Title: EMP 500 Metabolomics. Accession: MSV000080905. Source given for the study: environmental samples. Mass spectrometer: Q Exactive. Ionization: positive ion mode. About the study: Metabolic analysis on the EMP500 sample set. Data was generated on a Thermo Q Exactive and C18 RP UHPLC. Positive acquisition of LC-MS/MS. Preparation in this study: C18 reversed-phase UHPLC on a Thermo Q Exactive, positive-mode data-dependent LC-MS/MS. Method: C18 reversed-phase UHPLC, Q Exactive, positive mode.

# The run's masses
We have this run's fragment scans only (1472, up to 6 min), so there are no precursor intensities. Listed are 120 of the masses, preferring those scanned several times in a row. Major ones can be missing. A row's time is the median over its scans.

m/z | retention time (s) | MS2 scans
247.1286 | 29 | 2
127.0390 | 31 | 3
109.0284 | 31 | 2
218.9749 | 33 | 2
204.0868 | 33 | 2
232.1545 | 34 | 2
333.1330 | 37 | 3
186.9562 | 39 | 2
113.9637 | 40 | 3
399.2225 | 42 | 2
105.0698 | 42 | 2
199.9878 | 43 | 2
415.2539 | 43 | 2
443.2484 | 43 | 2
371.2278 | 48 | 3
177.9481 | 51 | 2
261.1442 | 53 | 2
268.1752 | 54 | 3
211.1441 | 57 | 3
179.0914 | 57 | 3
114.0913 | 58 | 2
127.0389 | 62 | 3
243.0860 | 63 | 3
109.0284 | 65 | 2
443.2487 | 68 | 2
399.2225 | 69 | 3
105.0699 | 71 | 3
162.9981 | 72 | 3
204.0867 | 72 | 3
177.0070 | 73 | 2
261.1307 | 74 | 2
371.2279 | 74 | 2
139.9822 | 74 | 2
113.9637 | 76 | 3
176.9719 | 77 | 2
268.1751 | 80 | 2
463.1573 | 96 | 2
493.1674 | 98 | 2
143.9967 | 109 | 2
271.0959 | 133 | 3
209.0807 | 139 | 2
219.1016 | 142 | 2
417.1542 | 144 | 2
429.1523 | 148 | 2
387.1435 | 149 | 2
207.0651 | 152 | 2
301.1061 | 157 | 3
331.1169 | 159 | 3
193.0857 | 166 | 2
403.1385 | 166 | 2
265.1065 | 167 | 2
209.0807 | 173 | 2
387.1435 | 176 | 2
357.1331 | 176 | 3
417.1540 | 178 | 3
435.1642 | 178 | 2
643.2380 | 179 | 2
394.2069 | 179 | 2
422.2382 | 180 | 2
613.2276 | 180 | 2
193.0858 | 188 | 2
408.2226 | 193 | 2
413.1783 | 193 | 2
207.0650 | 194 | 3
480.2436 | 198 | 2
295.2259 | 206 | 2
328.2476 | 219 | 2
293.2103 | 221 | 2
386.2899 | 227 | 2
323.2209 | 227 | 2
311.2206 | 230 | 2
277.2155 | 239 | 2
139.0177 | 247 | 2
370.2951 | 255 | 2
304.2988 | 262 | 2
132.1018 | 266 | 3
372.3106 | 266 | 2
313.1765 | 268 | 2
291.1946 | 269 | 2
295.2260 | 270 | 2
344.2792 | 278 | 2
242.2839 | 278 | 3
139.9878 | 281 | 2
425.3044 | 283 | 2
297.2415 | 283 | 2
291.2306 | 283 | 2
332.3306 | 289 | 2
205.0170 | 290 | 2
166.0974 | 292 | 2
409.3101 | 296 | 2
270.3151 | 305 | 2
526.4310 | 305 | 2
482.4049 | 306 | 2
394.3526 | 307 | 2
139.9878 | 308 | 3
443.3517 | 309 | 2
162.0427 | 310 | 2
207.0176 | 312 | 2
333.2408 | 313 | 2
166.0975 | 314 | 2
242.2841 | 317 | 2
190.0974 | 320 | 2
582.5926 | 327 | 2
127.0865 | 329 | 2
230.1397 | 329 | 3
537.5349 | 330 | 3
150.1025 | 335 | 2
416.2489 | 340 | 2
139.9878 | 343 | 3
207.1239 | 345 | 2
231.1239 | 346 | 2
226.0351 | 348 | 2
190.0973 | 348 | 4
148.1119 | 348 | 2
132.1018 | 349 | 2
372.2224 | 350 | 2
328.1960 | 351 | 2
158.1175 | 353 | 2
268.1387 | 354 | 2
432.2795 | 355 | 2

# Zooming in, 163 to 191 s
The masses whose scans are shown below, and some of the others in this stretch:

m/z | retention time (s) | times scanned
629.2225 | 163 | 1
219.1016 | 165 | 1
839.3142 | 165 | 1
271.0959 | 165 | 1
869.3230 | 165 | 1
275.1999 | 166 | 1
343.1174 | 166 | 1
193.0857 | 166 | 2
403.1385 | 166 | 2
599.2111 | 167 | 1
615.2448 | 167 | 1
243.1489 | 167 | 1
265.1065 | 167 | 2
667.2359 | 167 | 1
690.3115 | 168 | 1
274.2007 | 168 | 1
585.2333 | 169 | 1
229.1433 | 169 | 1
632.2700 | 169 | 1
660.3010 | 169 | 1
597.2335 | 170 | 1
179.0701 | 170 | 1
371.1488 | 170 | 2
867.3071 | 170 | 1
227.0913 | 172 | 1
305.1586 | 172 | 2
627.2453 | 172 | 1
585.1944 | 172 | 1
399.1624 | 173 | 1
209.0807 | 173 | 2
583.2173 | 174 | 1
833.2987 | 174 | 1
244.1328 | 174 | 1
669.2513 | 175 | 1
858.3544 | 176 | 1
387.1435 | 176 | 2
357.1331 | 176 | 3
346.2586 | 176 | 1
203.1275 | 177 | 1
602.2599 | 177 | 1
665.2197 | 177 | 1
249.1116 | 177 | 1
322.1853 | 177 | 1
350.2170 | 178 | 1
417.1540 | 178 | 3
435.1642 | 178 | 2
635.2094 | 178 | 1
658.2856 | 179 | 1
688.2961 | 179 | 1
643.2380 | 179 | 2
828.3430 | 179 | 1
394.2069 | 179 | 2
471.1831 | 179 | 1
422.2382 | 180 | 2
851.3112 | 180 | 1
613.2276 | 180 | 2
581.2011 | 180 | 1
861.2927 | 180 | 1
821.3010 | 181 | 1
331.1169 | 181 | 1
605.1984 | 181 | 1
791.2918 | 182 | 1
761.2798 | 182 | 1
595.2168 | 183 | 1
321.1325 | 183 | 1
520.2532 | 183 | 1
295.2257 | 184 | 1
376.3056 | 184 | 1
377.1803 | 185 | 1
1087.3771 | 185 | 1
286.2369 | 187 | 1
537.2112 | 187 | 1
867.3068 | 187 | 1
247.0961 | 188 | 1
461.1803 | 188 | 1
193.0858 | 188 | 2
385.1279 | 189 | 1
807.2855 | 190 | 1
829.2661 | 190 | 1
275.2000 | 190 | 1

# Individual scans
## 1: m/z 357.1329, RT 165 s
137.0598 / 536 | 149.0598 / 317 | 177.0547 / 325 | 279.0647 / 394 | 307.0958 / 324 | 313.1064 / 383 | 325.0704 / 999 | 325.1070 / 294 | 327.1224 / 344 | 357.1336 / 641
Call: Composition C20H21O6+; not identified further.
Possible structures (probability):
Balanophonin, COc1cc(C2Oc3c(OC)cc(C=CC=O)cc3C2CO)ccc1O as [M+H]+ 0.21
COc1cc(C2Oc3cc(C=CCO)cc(OC)c3OC2CO)ccc1O as [M+H-H2O]+ 0.09
COc1cc(C2Oc3c(OC)cc(C(=O)CCO)cc3C2CO)ccc1O as [M+H-H2O]+ 0.06
Erythro-Guaiacylglycerol-beta-coniferyl aldehyde ether, COc1cc(C(O)C(CO)Oc2ccc(C=CC=O)cc2OC)ccc1O as [M+H-H2O]+ 0.04
other 0.60
Fragment ions:
357.1336: C20H21O6+ (precursor)
327.1224: C19H19O5+
325.1070: C19H17O5+
313.1064: C18H17O5+
307.0958: C19H15O4+
279.0647: C17H11O4+
177.0547: C10H9O3+
149.0598: C9H9O2+
137.0598: C8H9O2+

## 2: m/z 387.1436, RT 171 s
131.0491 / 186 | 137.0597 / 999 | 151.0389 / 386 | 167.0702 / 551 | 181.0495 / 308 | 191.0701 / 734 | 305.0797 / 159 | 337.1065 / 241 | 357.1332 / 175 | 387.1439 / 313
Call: Composition C21H23O7+; not identified further. May be an in-source fragment.
Fragment ions:
387.1439: C21H23O7+ (precursor)
357.1332: C20H21O6+
337.1065: C20H17O5+
305.0797: C19H13O4+
191.0701: C11H11O3+
181.0495: C9H9O4+
167.0702: C9H11O3+
151.0389: C8H7O3+
137.0597: C8H9O2+
131.0491: C9H7O+

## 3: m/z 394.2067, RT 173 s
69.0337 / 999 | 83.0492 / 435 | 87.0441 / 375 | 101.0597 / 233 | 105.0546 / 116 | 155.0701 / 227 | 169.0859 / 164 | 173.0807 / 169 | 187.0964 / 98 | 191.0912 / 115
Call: Ion C17H32NO9+, likely [M+NH4]+ of C17H28O9; structure open. Class: Carboxylic acids and derivatives.
Fragment ions:
191.0912: C8H15O5+
187.0964: C9H15O4+
173.0807: C8H13O4+
169.0859: C9H13O3+
155.0701: C8H11O3+
105.0546: C4H9O3+
101.0597: C5H9O2+
87.0441: C4H7O2+
83.0492: C5H7O+
69.0337: C4H5O+

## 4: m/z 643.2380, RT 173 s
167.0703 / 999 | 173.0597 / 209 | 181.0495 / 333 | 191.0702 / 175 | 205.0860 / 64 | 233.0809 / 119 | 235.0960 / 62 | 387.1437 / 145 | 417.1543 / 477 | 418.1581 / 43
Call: Ion C33H39O13+, likely [M+H]+ of C33H38O13; structure open. Class: Furanoid lignans.
Fragment ions:
417.1543: C22H25O8+
387.1437: C21H23O7+
235.0960: C13H15O4+
233.0809: C13H13O4+
205.0860: C12H13O3+
191.0702: C11H11O3+
181.0495: C9H9O4+
173.0597: C11H9O2+
167.0703: C9H11O3+

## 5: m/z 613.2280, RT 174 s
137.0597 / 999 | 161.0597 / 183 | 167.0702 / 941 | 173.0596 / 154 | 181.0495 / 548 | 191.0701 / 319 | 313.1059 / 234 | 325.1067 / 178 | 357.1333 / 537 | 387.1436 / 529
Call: Ion C32H37O12+, likely [M+H]+ of C32H36O12; structure open. Class: Furanoid lignans.
Fragment ions:
387.1436: C21H23O7+
357.1333: C20H21O6+
325.1067: C19H17O5+
313.1059: C18H17O5+
191.0701: C11H11O3+
181.0495: C9H9O4+
173.0596: C11H9O2+
167.0702: C9H11O3+
161.0597: C10H9O2+
137.0597: C8H9O2+

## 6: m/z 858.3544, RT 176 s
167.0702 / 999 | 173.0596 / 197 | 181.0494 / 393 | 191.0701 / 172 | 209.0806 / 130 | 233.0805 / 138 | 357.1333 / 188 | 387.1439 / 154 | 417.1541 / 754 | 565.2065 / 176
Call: [M+NH4]+ of C43H52O17; a weak lead is COc1cc(C(O)C(CO)Oc2c(OC)cc(C(O)C(CO)Oc3c(OC)cc(C4OCC5C(c6cc(OC)c(O)c(OC)c6)OCC45)cc3OC)cc2OC)ccc1O or something close to it. Class: Furanoid lignans.
Possible structures for C43H52O17 [M+NH4]+ (probability):
COc1cc(C(O)C(CO)Oc2c(OC)cc(C(O)C(CO)Oc3c(OC)cc(C4OCC5C(c6cc(OC)c(O)c(OC)c6)OCC45)cc3OC)cc2OC)ccc1O 0.13
5'-Methoxyhedyotisol A, COc1cc(C(O)C(CO)Oc2c(OC)cc(C3OCC4C(c5cc(OC)c(OC(CO)C(O)c6cc(OC)c(O)c(OC)c6)c(OC)c5)OCC34)cc2OC)ccc1O 0.08
COc1ccc(C(O)C(CO)Oc2c(OC)cc(C3OCC4C(c5cc(OC)c(OC(CO)C(O)c6cc(OC)c(O)c(OC)c6)c(OC)c5)OCC34)cc2OC)cc1O 0.05
other 0.74
Fragment ions:
565.2065: C31H33O10+
417.1541: C22H25O8+
387.1439: C21H23O7+
357.1333: C20H21O6+
233.0805: C13H13O4+
209.0806: C11H13O4+
191.0701: C11H11O3+
181.0494: C9H9O4+
173.0596: C11H9O2+
167.0702: C9H11O3+

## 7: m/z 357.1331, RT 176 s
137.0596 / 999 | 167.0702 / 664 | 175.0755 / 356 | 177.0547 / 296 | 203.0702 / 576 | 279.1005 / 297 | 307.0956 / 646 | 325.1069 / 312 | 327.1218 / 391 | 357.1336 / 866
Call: Composition C20H21O6+; not identified further.
Fragment ions:
357.1336: C20H21O6+ (precursor)
327.1218: C19H19O5+
325.1069: C19H17O5+
307.0956: C19H15O4+
279.1005: C18H15O3+
203.0702: C12H11O3+
177.0547: C10H9O3+
175.0755: C11H11O2+
167.0702: C9H11O3+
137.0596: C8H9O2+

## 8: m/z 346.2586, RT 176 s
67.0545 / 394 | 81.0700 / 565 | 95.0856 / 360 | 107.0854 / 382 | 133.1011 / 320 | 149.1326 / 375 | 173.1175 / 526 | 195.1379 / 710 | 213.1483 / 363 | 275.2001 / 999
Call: Ion C18H36NO5+, likely [M+NH4]+ of C18H32O5; structure open. Class: Fatty Acyls.
Fragment ions:
275.2001: C18H27O2+
213.1483: C12H21O3+
173.1175: C9H17O3+
149.1326: C11H17+
133.1011: C10H13+
107.0854: C8H11+
95.0856: C7H11+
81.0700: C6H9+
67.0545: C5H7+

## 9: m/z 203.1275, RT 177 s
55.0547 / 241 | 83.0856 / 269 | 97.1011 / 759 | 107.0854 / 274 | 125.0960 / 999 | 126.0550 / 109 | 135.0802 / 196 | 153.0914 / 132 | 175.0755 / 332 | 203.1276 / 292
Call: Ion C10H19O4+, likely [M+H]+ of C10H18O4; structure open.
Possible structures for C10H18O4 [M+H]+ (probability):
COC(=O)CCCCCCCC(=O)O 0.53
Sebacic acid, O=C(O)CCCCCCCCC(=O)O 0.09
other 0.38
Fragment ions:
203.1276: C10H19O4+ (precursor)
153.0914: C9H13O2+
135.0802: C9H11O+
125.0960: C8H13O+
107.0854: C8H11+
97.1011: C7H13+
83.0856: C6H11+
55.0547: C4H7+

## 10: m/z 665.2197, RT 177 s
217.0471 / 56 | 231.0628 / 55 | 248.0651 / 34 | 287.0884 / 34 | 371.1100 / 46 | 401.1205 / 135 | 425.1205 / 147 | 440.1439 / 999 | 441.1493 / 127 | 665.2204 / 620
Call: Elutes with scan 4, and together they fit one molecule, C33H38O13, as [M+H]+ there and [M+Na]+ here. That would make the ion C33H38NaO13+.
Possible structures for C33H38O13 [M+Na]+ (probability):
HDPP-syringaresinol, COc1cc(C(=O)C(CO)Oc2c(OC)cc(C3OCC4C(c5cc(OC)c(O)c(OC)c5)OCC34)cc2OC)cc(OC)c1O (in silico) 0.23
other 0.77
Fragment ions:
665.2204: C33H38NaO13+ (precursor)
371.1100: C18H20NaO7+
231.0628: C11H12NaO4+
217.0471: C10H10NaO4+

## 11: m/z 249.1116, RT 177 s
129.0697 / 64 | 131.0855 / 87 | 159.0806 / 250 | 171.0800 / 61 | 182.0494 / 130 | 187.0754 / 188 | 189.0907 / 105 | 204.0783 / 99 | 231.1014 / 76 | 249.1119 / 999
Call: Composition C14H17O4+; not identified further.
Fragment ions:
249.1119: C14H17O4+ (precursor)
231.1014: C14H15O3+
204.0783: C12H12O3+•
189.0907: C12H13O2+
187.0754: C12H11O2+
171.0800: C12H11O+
159.0806: C11H11O+
131.0855: C10H11+
129.0697: C10H9+

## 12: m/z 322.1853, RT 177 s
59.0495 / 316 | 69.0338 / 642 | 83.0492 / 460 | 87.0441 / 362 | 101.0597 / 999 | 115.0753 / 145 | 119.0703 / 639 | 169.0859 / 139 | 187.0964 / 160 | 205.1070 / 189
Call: Ion C14H28NO7+, likely [M+NH4]+ of C14H24O7; structure open.
Possible structures for C14H24O7 [M+NH4]+ (probability):
COC(=O)CC(C)OC(=O)CC(C)OC(=O)CC(C)OC 0.14
CCC(CC(=O)OC(C)CC(=O)OC)OC(=O)CC(C)O (in silico) 0.03
other 0.83
Fragment ions:
205.1070: C9H17O5+
187.0964: C9H15O4+
169.0859: C9H13O3+
119.0703: C5H11O3+
115.0753: C6H11O2+
101.0597: C5H9O2+
87.0441: C4H7O2+
83.0492: C5H7O+
69.0338: C4H5O+
59.0495: C3H7O+

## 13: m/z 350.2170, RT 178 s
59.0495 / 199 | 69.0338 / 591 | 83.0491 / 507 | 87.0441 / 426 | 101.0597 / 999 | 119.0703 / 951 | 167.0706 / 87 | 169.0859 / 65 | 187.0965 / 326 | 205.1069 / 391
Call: Ion C16H32NO7+, likely [M+NH4]+ of C16H28O7; structure open.
Fragment ions:
205.1069: C9H17O5+
187.0965: C9H15O4+
169.0859: C9H13O3+
167.0706: C9H11O3+
119.0703: C5H11O3+
101.0597: C5H9O2+
87.0441: C4H7O2+
83.0491: C5H7O+
69.0338: C4H5O+
59.0495: C3H7O+

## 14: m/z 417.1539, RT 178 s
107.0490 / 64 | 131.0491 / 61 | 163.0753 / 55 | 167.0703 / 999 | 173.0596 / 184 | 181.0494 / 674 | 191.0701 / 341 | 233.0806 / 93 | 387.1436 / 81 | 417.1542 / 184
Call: Composition C22H25O8+; not identified further. Class: Furanoid lignans.
Fragment ions:
417.1542: C22H25O8+ (precursor)
387.1436: C21H23O7+
233.0806: C13H13O4+
191.0701: C11H11O3+
181.0494: C9H9O4+
173.0596: C11H9O2+
167.0703: C9H11O3+
163.0753: C10H11O2+
131.0491: C9H7O+
107.0490: C7H7O+

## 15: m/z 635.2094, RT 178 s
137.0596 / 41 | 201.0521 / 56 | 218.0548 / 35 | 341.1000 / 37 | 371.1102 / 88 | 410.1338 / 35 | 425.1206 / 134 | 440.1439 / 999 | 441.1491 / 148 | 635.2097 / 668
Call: Elutes with scan 5, and together they fit one molecule, C32H36O12, as [M+H]+ there and [M+Na]+ here. The ion is then C32H36NaO12+.
Possible structures for C32H36O12 [M+Na]+ (probability):
COc1cc(C(=O)C(CO)Oc2c(OC)cc(C3OCC4C(c5cc(OC)c(O)c(OC)c5)OCC34)cc2OC)ccc1O (in silico) 0.16
other 0.84
Fragment ions:
635.2097: C32H36NaO12+ (precursor)
201.0521: C10H10NaO3+
137.0596: C8H9O2+

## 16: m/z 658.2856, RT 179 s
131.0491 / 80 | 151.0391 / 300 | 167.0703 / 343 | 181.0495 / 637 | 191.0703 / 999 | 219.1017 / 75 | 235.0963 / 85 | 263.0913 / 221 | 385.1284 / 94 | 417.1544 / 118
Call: Ion C34H44NO12+, likely [M+NH4]+ of C34H40O12; structure open.
Fragment ions:
417.1544: C22H25O8+
385.1284: C21H21O7+
263.0913: C14H15O5+
235.0963: C13H15O4+
219.1017: C13H15O3+
191.0703: C11H11O3+
181.0495: C9H9O4+
167.0703: C9H11O3+
151.0391: C8H7O3+
131.0491: C9H7O+

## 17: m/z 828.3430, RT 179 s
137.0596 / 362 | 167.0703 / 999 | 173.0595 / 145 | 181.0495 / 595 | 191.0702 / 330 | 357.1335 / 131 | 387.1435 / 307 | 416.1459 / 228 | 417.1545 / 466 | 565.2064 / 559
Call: Ion C42H54NO16+, likely [M+NH4]+ of C42H50O16; structure open.
Possible structures for C42H50O16 [M+NH4]+ (probability):
COc1cc(C(O)C(CO)Oc2ccc(C(O)C(CO)Oc3c(OC)cc(C4OCC5C(c6cc(OC)c(O)c(OC)c6)OCC45)cc3OC)cc2OC)ccc1O 0.20
COc1cc(C(O)C(CO)Oc2c(OC)cc(C3OCC4C(c5cc(OC)c(OC(CO)C(O)c6ccc(O)c(OC)c6)c(OC)c5)OCC34)cc2OC)ccc1O 0.07
Phyllostadimer A, COc1cc(C(O)C2COC(c3cc(OC)c(O)c(OC)c3)C(C3COC(C(O)c4ccc(O)c(OC)c4)COC3c3cc(OC)c(O)c(OC)c3)CO2)ccc1O 0.03
other 0.70
Fragment ions:
565.2064: C31H33O10+
417.1545: C22H25O8+
387.1435: C21H23O7+
357.1335: C20H21O6+
191.0702: C11H11O3+
181.0495: C9H9O4+
173.0595: C11H9O2+
167.0703: C9H11O3+
137.0596: C8H9O2+

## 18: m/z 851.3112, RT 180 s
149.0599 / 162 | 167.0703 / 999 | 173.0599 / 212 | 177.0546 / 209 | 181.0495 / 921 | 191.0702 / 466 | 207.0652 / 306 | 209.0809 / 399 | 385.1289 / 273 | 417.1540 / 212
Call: Best ion formula, uncertain: C44H51O17+. Another ion of the same compound would help confirm this.
Fragment ions:
417.1540: C22H25O8+
385.1289: C21H21O7+
209.0809: C11H13O4+
207.0652: C11H11O4+
191.0702: C11H11O3+
181.0495: C9H9O4+
177.0546: C10H9O3+
173.0599: C11H9O2+
167.0703: C9H11O3+
149.0599: C9H9O2+

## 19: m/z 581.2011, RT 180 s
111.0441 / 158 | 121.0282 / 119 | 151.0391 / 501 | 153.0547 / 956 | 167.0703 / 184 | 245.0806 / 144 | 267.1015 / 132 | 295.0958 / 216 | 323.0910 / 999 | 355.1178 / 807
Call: Best ion formula, uncertain: C31H33O11+.
Fragment ions:
355.1178: C20H19O6+
323.0910: C19H15O5+
295.0958: C18H15O4+
267.1015: C17H15O3+
245.0806: C14H13O4+
167.0703: C9H11O3+
153.0547: C8H9O3+
151.0391: C8H7O3+
121.0282: C7H5O2+
111.0441: C6H7O2+

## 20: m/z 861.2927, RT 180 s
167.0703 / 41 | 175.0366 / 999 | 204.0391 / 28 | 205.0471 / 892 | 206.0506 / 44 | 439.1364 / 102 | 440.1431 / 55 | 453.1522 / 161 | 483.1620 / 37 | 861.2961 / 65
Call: Best ion formula, uncertain: C43H50NaO17+.
Fragment ions:
861.2961: C43H50NaO17+ (precursor)
205.0471: C9H10NaO4+
175.0366: C8H8NaO3+
167.0703: C9H11O3+

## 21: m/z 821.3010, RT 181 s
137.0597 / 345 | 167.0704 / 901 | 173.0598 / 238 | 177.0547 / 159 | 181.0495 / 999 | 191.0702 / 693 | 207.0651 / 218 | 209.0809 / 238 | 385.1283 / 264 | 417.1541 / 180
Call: Best ion formula, uncertain: C43H49O16+.
Fragment ions:
417.1541: C22H25O8+
385.1283: C21H21O7+
209.0809: C11H13O4+
207.0651: C11H11O4+
191.0702: C11H11O3+
181.0495: C9H9O4+
177.0547: C10H9O3+
173.0598: C11H9O2+
167.0704: C9H11O3+
137.0597: C8H9O2+

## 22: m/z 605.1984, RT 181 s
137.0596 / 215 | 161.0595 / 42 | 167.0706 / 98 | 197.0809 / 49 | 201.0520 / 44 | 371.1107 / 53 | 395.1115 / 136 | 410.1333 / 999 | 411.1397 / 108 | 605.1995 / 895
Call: Ion C31H34NaO11+, likely [M+Na]+ of C31H34O11; structure open.
Fragment ions:
605.1995: C31H34NaO11+ (precursor)
201.0520: C10H10NaO3+
197.0809: C10H13O4+
167.0706: C9H11O3+
161.0595: C10H9O2+
137.0596: C8H9O2+

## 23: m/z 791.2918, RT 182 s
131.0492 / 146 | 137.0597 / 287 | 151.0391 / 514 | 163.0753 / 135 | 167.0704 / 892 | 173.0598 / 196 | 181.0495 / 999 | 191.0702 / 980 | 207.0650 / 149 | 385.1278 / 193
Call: Best ion formula, uncertain: C42H47O15+.
Fragment ions:
385.1278: C21H21O7+
207.0650: C11H11O4+
191.0702: C11H11O3+
181.0495: C9H9O4+
173.0598: C11H9O2+
167.0704: C9H11O3+
163.0753: C10H11O2+
151.0391: C8H7O3+
137.0597: C8H9O2+
131.0492: C9H7O+

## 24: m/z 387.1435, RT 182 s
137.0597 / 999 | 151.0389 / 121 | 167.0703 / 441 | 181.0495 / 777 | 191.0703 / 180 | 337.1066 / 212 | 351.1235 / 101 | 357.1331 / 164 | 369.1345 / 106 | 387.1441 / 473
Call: Composition C21H23O7+; not identified further.
Fragment ions:
387.1441: C21H23O7+ (precursor)
369.1345: C21H21O6+
357.1331: C20H21O6+
351.1235: C21H19O5+
337.1066: C20H17O5+
191.0703: C11H11O3+
181.0495: C9H9O4+
167.0703: C9H11O3+
151.0389: C8H7O3+
137.0597: C8H9O2+

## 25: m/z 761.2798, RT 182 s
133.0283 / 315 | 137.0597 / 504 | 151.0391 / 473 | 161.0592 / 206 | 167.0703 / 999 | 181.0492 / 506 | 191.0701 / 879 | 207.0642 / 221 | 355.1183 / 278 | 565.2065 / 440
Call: Best ion formula, uncertain: C41H45O14+.
Fragment ions:
565.2065: C31H33O10+
355.1183: C20H19O6+
207.0642: C11H11O4+
191.0701: C11H11O3+
181.0492: C9H9O4+
167.0703: C9H11O3+
161.0592: C10H9O2+
151.0391: C8H7O3+
137.0597: C8H9O2+
133.0283: C8H5O2+

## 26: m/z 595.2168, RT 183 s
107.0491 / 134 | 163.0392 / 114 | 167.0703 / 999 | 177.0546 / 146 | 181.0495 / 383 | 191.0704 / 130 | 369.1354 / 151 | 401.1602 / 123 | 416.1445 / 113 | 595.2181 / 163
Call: Composition C32H35O11+; not identified further.
Fragment ions:
595.2181: C32H35O11+ (precursor)
416.1445: C22H24O8+•
401.1602: C22H25O7+
369.1354: C21H21O6+
191.0704: C11H11O3+
181.0495: C9H9O4+
177.0546: C10H9O3+
167.0703: C9H11O3+
163.0392: C9H7O3+
107.0491: C7H7O+

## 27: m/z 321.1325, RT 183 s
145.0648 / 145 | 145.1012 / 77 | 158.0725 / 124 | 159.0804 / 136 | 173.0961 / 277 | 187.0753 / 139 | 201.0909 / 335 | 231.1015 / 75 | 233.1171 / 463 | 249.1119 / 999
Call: Probably not a sample metabolite as such: calcium adduct ion, CaC11H25N2O6+.

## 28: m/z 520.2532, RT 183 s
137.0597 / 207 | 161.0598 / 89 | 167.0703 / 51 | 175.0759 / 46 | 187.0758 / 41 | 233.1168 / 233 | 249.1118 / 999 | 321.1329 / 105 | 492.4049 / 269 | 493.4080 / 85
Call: Ranked ion formulas (unconfirmed): C27H38NO9+ 0.15.

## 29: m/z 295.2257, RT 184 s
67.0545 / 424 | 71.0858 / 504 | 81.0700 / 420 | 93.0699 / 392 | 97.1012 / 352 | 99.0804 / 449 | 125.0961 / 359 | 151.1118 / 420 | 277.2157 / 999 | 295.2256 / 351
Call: Composition C18H31O3+; not identified further.
Fragment ions:
295.2256: C18H31O3+ (precursor)
277.2157: C18H29O2+
151.1118: C10H15O+
125.0961: C8H13O+
99.0804: C6H11O+
97.1012: C7H13+
93.0699: C7H9+
81.0700: C6H9+
71.0858: C5H11+
67.0545: C5H7+

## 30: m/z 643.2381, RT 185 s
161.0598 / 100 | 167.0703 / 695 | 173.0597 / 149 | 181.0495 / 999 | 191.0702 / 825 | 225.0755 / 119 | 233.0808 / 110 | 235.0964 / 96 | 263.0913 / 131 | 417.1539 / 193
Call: Ion C33H39O13+, likely [M+H]+ of C33H38O13; structure open. Class: Furanoid lignans.
Fragment ions:
417.1539: C22H25O8+
263.0913: C14H15O5+
235.0964: C13H15O4+
233.0808: C13H13O4+
225.0755: C11H13O5+
191.0702: C11H11O3+
181.0495: C9H9O4+
173.0597: C11H9O2+
167.0703: C9H11O3+
161.0598: C10H9O2+

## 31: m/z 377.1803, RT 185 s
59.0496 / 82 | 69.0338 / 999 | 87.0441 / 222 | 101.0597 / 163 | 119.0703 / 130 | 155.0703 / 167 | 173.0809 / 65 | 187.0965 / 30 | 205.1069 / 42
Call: Ion C17H29O9+, likely [M+H]+ of C17H28O9; structure open. Class: Carboxylic acids and derivatives.
Possible structures for C17H28O9 [M+H]+ (probability):
COC(=O)CC(C)OC(=O)CC(C)OC(=O)CC(C)OC(=O)CC(C)O (in silico) 0.15
COC(C)CC(=O)OC(C)CC(=O)OC(C)CC(=O)OC(C)CC(=O)O (in silico) 0.03
other 0.82
Fragment ions:
205.1069: C9H17O5+
173.0809: C8H13O4+
155.0703: C8H11O3+
119.0703: C5H11O3+
101.0597: C5H9O2+
87.0441: C4H7O2+
69.0338: C4H5O+
59.0496: C3H7O+

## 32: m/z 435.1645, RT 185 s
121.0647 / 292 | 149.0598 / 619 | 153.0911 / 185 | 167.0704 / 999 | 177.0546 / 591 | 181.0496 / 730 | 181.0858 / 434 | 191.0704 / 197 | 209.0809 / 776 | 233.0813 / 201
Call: Ion C22H27O9+, likely [M+H]+ of C22H26O9; structure open.
Fragment ions:
233.0813: C13H13O4+
209.0809: C11H13O4+
191.0704: C11H11O3+
181.0858: C10H13O3+
181.0496: C9H9O4+
177.0546: C10H9O3+
167.0704: C9H11O3+
153.0911: C9H13O2+
149.0598: C9H9O2+
121.0647: C8H9O+

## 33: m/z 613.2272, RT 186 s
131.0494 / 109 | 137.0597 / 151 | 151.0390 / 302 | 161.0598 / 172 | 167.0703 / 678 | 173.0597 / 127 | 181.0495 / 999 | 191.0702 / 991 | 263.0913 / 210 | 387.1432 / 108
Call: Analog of HDPP-syringaresinol (COc1cc(C(=O)C(CO)Oc2c(OC)cc(C3OCC4C(c5cc(OC)c(O)c(OC)c5)OCC34)cc2OC)cc(OC)c1O); mass difference -30.0106, -CH2O. So [M+H]+ of C32H36O12. The scaffold is a hypothesis.
Fragment ions:
387.1432: C21H23O7+
263.0913: C14H15O5+
191.0702: C11H11O3+
181.0495: C9H9O4+
173.0597: C11H9O2+
167.0703: C9H11O3+
161.0598: C10H9O2+
151.0390: C8H7O3+
137.0597: C8H9O2+
131.0494: C9H7O+

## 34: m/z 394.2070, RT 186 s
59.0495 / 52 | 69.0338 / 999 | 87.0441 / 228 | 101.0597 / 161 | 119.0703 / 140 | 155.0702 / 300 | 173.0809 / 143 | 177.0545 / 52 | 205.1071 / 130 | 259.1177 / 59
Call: Ion C17H32NO9+, likely [M+NH4]+ of C17H28O9; structure open. Class: Carboxylic acids and derivatives.
Possible structures for C17H28O9 [M+NH4]+ (probability):
COC(=O)CC(C)OC(=O)CC(C)OC(=O)CC(C)OC(=O)CC(C)O (in silico) 0.18
other 0.82
Fragment ions:
259.1177: C12H19O6+
205.1071: C9H17O5+
177.0545: C10H9O3+
173.0809: C8H13O4+
155.0702: C8H11O3+
119.0703: C5H11O3+
101.0597: C5H9O2+
87.0441: C4H7O2+
69.0338: C4H5O+
59.0495: C3H7O+

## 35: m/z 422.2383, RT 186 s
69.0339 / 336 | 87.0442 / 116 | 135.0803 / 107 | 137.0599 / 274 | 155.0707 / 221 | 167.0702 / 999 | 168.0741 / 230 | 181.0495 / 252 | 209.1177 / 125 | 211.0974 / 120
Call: Best ion formula, uncertain: C19H36NO9+. A better scan would help confirm this.
Fragment ions:
211.0974: C11H15O4+
209.1177: C12H17O3+
181.0495: C9H9O4+
167.0702: C9H11O3+
155.0707: C8H11O3+
137.0599: C8H9O2+
135.0803: C9H11O+
87.0442: C4H7O2+
69.0339: C4H5O+

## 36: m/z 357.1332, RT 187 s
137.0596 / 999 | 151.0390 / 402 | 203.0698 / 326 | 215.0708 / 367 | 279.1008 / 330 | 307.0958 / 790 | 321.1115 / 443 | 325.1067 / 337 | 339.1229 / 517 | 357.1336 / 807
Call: Composition C20H21O6+; not identified further. A better scan would help confirm this.
Fragment ions:
357.1336: C20H21O6+ (precursor)
339.1229: C20H19O5+
325.1067: C19H17O5+
321.1115: C20H17O4+
307.0958: C19H15O4+
279.1008: C18H15O3+
215.0708: C13H11O3+
203.0698: C12H11O3+
151.0390: C8H7O3+
137.0596: C8H9O2+

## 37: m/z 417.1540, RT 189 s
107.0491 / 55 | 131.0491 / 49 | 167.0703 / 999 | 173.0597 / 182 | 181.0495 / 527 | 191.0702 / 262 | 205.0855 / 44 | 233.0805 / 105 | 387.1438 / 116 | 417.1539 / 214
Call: Elutes with scan 32, and the two masses fit one molecule, C22H26O9, as [M+H]+ there and [M+H-H2O]+ here. [M+H-H2O]+ of C22H26O9; best candidate, uncertain: Ciwujiatone, COc1cc(C(=O)C2COC(c3cc(OC)c(O)c(OC)c3)C2CO)cc(OC)c1O. Class: Furanoid lignans.
Possible structures for C22H26O9 [M+H-H2O]+ (probability):
Ciwujiatone, COc1cc(C(=O)C2COC(c3cc(OC)c(O)c(OC)c3)C2CO)cc(OC)c1O 0.59
COc1cc(C2OCC3C2COC3(O)c2cc(OC)c(O)c(OC)c2)cc(OC)c1O (in silico) 0.03
other 0.38
Fragment ions:
417.1539: C22H25O8+ (precursor)
387.1438: C21H23O7+
233.0805: C13H13O4+
205.0855: C12H13O3+
191.0702: C11H11O3+
181.0495: C9H9O4+
173.0597: C11H9O2+
167.0703: C9H11O3+
131.0491: C9H7O+
107.0491: C7H7O+

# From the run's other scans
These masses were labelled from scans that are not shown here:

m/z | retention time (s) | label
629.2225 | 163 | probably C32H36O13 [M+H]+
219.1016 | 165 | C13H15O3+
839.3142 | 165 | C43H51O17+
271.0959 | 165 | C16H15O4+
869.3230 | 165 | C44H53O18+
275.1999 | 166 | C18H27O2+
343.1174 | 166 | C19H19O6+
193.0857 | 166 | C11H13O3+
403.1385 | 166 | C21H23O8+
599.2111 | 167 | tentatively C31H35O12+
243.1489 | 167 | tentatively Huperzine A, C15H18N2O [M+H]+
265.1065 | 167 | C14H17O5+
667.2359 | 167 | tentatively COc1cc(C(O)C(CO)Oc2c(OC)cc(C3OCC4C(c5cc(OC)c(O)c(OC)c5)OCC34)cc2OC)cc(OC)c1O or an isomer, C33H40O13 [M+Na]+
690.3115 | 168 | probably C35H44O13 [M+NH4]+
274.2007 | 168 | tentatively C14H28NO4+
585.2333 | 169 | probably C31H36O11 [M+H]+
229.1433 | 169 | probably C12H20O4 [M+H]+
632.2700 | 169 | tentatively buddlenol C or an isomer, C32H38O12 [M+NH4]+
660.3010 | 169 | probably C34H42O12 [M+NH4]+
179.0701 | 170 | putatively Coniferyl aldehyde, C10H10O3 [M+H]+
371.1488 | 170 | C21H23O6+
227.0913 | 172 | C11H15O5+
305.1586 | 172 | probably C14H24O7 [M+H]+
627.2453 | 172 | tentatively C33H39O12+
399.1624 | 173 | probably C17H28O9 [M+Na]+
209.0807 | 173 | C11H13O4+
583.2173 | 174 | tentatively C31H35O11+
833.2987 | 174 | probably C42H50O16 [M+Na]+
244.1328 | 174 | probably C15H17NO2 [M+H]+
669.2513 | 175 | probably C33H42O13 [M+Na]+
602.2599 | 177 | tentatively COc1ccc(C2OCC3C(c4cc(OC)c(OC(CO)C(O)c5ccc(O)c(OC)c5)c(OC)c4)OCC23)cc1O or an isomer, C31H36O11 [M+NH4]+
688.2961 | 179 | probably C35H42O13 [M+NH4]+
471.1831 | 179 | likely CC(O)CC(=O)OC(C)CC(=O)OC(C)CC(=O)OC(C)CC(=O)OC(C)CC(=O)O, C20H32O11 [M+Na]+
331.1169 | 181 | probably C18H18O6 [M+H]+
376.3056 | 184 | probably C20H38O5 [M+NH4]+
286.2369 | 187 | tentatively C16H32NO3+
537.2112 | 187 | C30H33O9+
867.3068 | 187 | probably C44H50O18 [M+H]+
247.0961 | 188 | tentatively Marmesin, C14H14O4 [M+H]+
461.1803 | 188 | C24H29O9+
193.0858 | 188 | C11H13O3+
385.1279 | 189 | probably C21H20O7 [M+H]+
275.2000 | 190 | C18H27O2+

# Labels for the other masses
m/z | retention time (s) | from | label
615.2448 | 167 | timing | probably [M+H]+ of the molecule that gives 632.2700 (tentatively buddlenol C or an isomer)
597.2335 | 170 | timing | probably [M+H-H2O]+ of the molecule that gives 632.2700 (tentatively buddlenol C or an isomer)
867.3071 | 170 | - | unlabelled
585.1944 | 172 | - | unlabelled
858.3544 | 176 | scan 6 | tentatively COc1cc(C(O)C(CO)Oc2c(OC)cc(C(O)C(CO)Oc3c(OC)cc(C4OCC5C(c6cc(OC)c(O)c(OC)c6)OCC45)cc3OC)cc2OC)ccc1O or an isomer, C43H52O17 [M+NH4]+
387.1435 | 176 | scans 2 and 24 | C21H23O7+
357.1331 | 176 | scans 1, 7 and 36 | C20H21O6+
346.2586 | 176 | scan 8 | probably C18H32O5 [M+NH4]+
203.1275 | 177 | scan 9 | probably C10H18O4 [M+H]+
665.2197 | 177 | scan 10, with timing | probably [M+Na]+ of the molecule that gives 643.2380 (C33H38O13)
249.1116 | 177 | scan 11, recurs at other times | C14H17O4+ (perhaps background, or a peak's tail)
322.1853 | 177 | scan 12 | probably C14H24O7 [M+NH4]+
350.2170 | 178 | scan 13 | probably C16H28O7 [M+NH4]+
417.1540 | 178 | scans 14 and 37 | tentatively Ciwujiatone, C22H26O9 [M+H-H2O]+
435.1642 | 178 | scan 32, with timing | probably [M+H]+ of the molecule that gives 417.1540 (tentatively Ciwujiatone)
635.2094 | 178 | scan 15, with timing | probably [M+Na]+ of the molecule that gives 613.2276 (C32H36O12)
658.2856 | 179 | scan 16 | probably C34H40O12 [M+NH4]+
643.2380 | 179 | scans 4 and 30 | probably C33H38O13 [M+H]+
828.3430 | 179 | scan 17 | probably C42H50O16 [M+NH4]+
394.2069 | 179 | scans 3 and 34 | probably C17H28O9 [M+NH4]+
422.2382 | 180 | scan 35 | tentatively C19H36NO9+
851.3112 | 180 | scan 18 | tentatively C44H51O17+
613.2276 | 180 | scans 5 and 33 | probably C32H36O12 [M+H]+
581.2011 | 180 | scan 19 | tentatively C31H33O11+
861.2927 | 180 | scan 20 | tentatively C43H50NaO17+
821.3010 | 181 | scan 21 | tentatively C43H49O16+
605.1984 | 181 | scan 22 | probably C31H34O11 [M+Na]+
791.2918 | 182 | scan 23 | tentatively C42H47O15+
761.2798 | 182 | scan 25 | tentatively C41H45O14+
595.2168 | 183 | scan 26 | C32H35O11+
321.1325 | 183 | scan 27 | probably a calcium adduct ion
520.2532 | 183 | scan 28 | unlabelled
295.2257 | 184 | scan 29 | C18H31O3+
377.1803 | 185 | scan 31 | probably C17H28O9 [M+H]+
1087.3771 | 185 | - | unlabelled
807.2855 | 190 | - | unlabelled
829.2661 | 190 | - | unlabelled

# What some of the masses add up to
- At 169 s, 3 masses probably come from one molecule, tentatively buddlenol C or an isomer (C32H38O12): 632.2700 [M+NH4]+, 615.2448 [M+H]+ and 597.2335 [M+H-H2O]+.
- At 178 s, 2 masses probably come from one molecule, tentatively Ciwujiatone (C22H26O9): 417.1540 [M+H-H2O]+ and 435.1642 [M+H]+.
- At 179 s, 2 masses probably come from one molecule, C33H38O13: 643.2380 [M+H]+ and 665.2197 [M+Na]+.
- At 180 s, 2 masses probably come from one molecule, C32H36O12: 613.2276 [M+H]+ and 635.2094 [M+Na]+.